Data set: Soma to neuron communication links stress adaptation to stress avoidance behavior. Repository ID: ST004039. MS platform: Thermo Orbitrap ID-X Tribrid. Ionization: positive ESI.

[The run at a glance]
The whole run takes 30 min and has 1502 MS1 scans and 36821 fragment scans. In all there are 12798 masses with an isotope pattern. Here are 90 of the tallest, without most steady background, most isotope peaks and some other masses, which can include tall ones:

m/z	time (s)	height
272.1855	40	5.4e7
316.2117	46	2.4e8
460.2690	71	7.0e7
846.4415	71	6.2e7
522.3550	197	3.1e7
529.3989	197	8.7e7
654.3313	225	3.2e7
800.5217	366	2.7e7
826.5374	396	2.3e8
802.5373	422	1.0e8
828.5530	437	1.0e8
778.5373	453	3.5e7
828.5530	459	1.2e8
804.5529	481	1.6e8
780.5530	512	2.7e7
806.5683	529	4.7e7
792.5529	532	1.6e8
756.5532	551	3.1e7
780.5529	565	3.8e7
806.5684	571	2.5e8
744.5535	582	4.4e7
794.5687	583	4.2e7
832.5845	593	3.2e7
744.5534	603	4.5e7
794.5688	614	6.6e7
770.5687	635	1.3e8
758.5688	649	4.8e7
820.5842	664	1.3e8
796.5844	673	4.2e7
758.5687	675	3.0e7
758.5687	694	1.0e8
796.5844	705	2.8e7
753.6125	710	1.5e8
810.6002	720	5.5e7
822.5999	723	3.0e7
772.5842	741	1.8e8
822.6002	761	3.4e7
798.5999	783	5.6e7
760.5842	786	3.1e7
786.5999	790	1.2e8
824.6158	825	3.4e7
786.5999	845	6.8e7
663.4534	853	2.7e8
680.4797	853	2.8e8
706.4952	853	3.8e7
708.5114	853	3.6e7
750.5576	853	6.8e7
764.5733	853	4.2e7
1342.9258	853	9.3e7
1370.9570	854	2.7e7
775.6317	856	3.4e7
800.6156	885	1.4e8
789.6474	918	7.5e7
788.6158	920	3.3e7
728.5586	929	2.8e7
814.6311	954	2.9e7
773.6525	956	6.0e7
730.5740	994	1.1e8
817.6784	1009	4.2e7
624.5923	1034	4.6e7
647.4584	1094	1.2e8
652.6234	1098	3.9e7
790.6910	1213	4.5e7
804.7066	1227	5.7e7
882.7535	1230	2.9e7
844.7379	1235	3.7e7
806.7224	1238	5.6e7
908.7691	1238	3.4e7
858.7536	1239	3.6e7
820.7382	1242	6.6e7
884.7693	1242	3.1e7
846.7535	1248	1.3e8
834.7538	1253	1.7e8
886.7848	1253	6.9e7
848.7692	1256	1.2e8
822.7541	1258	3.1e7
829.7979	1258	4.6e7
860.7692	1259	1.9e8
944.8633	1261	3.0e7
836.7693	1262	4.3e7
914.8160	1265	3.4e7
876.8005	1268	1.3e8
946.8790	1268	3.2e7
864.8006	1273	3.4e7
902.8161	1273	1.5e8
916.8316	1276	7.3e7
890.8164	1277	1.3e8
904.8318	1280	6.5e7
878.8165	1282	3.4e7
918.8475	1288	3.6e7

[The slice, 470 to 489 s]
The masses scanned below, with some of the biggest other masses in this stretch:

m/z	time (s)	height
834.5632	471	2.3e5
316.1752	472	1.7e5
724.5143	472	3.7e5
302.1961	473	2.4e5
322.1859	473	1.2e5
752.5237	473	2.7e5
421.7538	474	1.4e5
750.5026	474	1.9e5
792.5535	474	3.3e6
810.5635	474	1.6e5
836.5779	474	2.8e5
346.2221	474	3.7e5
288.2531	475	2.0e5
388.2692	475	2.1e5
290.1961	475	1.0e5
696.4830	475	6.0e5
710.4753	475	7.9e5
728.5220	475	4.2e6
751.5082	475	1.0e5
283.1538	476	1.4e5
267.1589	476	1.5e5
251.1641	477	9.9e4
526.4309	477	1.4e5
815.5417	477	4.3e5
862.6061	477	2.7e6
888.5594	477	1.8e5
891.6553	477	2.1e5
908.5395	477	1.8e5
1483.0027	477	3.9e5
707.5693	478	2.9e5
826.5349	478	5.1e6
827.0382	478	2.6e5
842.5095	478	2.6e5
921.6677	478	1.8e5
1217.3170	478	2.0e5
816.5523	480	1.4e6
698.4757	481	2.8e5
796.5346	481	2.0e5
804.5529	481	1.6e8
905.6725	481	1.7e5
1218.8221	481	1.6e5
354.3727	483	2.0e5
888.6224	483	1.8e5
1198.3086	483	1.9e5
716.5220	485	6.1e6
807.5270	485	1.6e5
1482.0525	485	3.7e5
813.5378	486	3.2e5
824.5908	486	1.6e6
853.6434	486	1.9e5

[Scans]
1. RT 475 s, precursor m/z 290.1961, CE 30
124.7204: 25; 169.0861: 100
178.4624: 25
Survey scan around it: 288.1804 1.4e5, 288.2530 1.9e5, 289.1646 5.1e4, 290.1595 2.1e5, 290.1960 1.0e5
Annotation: Tentative composition C14H28NO5+. A better scan would help confirm this. Much of the strong signal is not assigned to this ion. The spectrum may be mixed.

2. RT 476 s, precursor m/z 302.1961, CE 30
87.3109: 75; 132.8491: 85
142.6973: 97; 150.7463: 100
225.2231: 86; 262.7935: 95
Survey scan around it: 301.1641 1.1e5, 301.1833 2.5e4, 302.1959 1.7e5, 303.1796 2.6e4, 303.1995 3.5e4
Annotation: Composition C15H28NO5+; not identified further. A better scan would help confirm this. Much of the strong signal is not assigned to this ion.

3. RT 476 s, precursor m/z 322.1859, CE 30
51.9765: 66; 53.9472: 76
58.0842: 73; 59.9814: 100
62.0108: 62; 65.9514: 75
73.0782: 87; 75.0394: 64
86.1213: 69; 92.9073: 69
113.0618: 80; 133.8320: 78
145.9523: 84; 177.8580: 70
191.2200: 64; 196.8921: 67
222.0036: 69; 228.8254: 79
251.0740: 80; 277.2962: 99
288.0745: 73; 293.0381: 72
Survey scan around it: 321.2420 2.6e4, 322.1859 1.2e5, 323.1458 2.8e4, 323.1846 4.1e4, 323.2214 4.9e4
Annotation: Tentative composition C14H28NO7+. A better scan would help confirm this. Much of the strong signal is not assigned to this ion.

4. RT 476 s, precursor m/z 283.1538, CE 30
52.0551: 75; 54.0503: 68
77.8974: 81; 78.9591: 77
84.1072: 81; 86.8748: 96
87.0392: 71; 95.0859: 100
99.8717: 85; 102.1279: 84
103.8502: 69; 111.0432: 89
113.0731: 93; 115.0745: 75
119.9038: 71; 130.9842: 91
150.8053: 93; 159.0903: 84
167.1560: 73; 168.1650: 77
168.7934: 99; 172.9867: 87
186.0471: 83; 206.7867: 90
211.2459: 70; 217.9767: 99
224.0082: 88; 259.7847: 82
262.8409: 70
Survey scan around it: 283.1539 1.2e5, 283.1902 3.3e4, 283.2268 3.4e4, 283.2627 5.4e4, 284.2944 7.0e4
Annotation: Tentative composition C15H23O5+. Much of the strong signal is not assigned to this ion. The spectrum may be mixed.

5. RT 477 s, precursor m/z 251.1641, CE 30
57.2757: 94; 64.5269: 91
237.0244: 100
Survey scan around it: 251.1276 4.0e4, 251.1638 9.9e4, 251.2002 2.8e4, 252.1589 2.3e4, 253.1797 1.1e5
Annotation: Tentative composition C15H23O3+. A better scan would help confirm this. Much of the strong signal is not assigned to this ion.

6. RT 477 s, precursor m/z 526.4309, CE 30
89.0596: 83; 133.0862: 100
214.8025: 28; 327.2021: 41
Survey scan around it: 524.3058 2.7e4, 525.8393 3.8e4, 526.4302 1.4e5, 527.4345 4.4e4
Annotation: Tentative composition C27H60NO8+. (p = 0.81)

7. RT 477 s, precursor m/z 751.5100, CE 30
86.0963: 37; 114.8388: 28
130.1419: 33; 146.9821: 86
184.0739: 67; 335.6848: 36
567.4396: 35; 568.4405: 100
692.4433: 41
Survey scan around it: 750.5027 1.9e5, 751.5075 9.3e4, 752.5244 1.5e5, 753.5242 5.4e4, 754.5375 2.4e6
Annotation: Tentatively the lipid PC 32:3 (C40H74NO8P, [M+Na]+). The selected precursor is its M+1 isotope peak. (p = 0.70)

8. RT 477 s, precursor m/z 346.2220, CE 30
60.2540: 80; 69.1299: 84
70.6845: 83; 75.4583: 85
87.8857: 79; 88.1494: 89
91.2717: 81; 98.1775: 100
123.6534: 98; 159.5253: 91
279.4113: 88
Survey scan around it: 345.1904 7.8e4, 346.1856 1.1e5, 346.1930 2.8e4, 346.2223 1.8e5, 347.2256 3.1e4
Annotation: Tentative composition C17H32NO6+. A better scan would help confirm this. Much of the strong signal is not assigned to this ion.

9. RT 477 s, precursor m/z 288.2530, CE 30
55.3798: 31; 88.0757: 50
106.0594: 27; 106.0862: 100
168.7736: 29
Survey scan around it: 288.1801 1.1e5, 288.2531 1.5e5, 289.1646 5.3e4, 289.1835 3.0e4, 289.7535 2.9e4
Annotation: C16H34NO3+; most likely C16H33NO3 as [M+H]+. No structure assigned. (p = 0.74).
Possible structures for C16H33NO3 [M+H]+ (probability): Lauryl diethanolamide, CCCCCCCCCCCC(=O)N(CCO)CCO: 0.32; not listed: 0.68
Peak assignments: m/z 88.0757 C4H10NO+; m/z 106.0862 C4H12NO2+

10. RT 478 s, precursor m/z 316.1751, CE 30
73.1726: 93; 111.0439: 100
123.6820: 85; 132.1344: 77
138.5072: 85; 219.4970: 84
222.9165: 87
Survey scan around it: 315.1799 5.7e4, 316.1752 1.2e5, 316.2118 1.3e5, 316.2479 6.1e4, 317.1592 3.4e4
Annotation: Tentative composition C15H26NO6+. A better scan would help confirm this. Much of the strong signal is not assigned to this ion. The spectrum may be mixed.

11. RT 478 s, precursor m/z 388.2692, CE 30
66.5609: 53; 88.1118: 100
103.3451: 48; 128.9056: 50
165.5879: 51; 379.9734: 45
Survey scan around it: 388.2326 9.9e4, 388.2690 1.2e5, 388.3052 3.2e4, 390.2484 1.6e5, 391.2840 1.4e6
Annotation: Tentative composition C20H38NO6+. A better scan would help confirm this. Much of the strong signal is not assigned to this ion. The spectrum may be mixed.

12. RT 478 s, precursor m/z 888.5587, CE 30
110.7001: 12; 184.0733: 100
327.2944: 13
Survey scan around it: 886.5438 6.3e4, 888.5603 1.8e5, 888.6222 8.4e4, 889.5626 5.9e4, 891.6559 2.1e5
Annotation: Tentative composition C46H83NO13P+. A better scan would help confirm this. (p = 0.72).
Peak assignments: m/z 184.0733 C5H15NO4P+

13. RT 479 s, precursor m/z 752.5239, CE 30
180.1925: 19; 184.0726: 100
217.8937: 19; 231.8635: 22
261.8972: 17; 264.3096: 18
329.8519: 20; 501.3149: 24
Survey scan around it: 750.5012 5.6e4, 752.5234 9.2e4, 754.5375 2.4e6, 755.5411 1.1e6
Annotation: Fragments are those of a phosphatidylcholine. Mass fits PC 34:5, C42H74NO8P, as [M+H]+. Sum composition; the individual chains are not resolved.
Peak assignments: m/z 184.0726 C5H15NO4P+

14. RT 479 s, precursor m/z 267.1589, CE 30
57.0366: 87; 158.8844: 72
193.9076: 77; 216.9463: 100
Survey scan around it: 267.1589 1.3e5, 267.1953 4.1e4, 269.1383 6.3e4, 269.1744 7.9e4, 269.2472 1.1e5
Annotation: Composition C15H23O4+; not identified further. A better scan would help confirm this. Much of the strong signal is not assigned to this ion.

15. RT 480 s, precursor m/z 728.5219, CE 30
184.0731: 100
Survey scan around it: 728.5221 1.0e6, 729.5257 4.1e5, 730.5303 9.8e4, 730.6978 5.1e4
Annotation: Lipid PC 32:3 (C40H74NO8P, [M+H]+); chains and positions are not fixed. (p = 0.97).
Peak assignments: m/z 184.0731 C5H15NO4P+

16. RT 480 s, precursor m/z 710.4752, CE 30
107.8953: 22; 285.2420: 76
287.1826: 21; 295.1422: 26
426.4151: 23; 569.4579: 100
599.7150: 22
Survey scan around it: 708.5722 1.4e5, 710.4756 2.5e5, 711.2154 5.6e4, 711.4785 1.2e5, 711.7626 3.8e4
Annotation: Lipid: PE 34:5 (C39H68NO8P, [M+H]+). Only the total of carbons and double bonds is known.
Peak assignments: m/z 285.2420 C17H33O3+

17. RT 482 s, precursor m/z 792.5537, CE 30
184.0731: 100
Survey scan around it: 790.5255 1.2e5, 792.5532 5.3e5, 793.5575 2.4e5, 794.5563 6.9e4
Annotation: Composition C45H79NO8P+; not identified further. (p = 0.99).
Peak assignments: m/z 184.0731 C5H15NO4P+

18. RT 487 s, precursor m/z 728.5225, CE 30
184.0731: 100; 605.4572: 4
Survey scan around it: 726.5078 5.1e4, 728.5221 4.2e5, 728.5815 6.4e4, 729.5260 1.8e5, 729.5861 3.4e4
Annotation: Lipid PC 32:3 (C40H74NO8P, [M+H]+); chains and positions are not fixed. (p = 0.96).
Peak assignments: m/z 184.0731 C5H15NO4P+

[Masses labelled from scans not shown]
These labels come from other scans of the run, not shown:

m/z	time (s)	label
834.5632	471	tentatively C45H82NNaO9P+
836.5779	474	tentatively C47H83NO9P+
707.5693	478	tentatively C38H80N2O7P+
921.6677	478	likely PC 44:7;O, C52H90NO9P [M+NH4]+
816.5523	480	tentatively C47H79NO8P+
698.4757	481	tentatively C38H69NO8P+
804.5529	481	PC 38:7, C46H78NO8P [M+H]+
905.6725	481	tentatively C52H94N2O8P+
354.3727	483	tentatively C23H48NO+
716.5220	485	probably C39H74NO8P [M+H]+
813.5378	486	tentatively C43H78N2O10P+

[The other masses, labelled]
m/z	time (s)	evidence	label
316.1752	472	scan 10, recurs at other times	tentatively C15H26NO6+ (the spectrum may be mixed) (perhaps background, or a peak's tail)
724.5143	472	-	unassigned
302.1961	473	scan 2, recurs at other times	probably C15H28NO5+ (the spectrum may be mixed) (perhaps background, or a peak's tail)
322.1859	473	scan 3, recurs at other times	tentatively C14H28NO7+ (the spectrum may be mixed) (perhaps background, or a peak's tail)
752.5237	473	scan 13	PC 34:5, C42H74NO8P [M+H]+
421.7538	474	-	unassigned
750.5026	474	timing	probably [M+Na]+ of the molecule that gives 728.5220 (PC 32:3)
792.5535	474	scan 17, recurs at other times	C45H79NO8P+ (perhaps background, or a peak's tail)
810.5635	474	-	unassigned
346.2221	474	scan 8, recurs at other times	tentatively C17H32NO6+ (the spectrum may be mixed) (perhaps background, or a peak's tail)
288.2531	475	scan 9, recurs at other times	probably C16H33NO3 [M+H]+ (perhaps background, or a peak's tail)
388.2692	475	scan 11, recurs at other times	tentatively C20H38NO6+ (the spectrum may be mixed) (perhaps background, or a peak's tail)
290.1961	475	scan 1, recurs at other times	tentatively C14H28NO5+ (the spectrum may be mixed) (perhaps background, or a peak's tail)
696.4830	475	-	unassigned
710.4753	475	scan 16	PE 34:5, C39H68NO8P [M+H]+
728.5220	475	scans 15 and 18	PC 32:3, C40H74NO8P [M+H]+
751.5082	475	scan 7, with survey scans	probably an isotope peak of 750.5026
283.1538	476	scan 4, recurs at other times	tentatively C15H23O5+ (the spectrum may be mixed) (perhaps background, or a peak's tail)
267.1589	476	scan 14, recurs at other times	probably C15H23O4+ (the spectrum may be mixed) (perhaps background, or a peak's tail)
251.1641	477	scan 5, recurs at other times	tentatively C15H23O3+ (the spectrum may be mixed) (perhaps background, or a peak's tail)
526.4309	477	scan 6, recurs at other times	tentatively C27H60NO8+ (perhaps background, or a peak's tail)
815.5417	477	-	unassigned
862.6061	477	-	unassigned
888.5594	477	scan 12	tentatively C46H83NO13P+
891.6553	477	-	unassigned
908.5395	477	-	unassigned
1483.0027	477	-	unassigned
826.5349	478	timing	probably [M+Na]+ of the molecule that gives 804.5529 (PC 38:7)
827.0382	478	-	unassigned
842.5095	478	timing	probably [M+K]+ of the molecule that gives 804.5529 (PC 38:7)
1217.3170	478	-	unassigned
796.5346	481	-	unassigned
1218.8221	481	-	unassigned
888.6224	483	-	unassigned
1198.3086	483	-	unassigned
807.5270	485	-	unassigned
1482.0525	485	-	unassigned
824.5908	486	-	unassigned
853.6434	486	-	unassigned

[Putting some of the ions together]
- At 475 s, 2 masses probably come from one molecule, PC 32:3 (C40H74NO8P): 728.5220 [M+H]+ and 750.5026 [M+Na]+.
- At 481 s, 3 masses probably come from one molecule, PC 38:7 (C46H78NO8P): 804.5529 [M+H]+, 826.5349 [M+Na]+ and 842.5095 [M+K]+.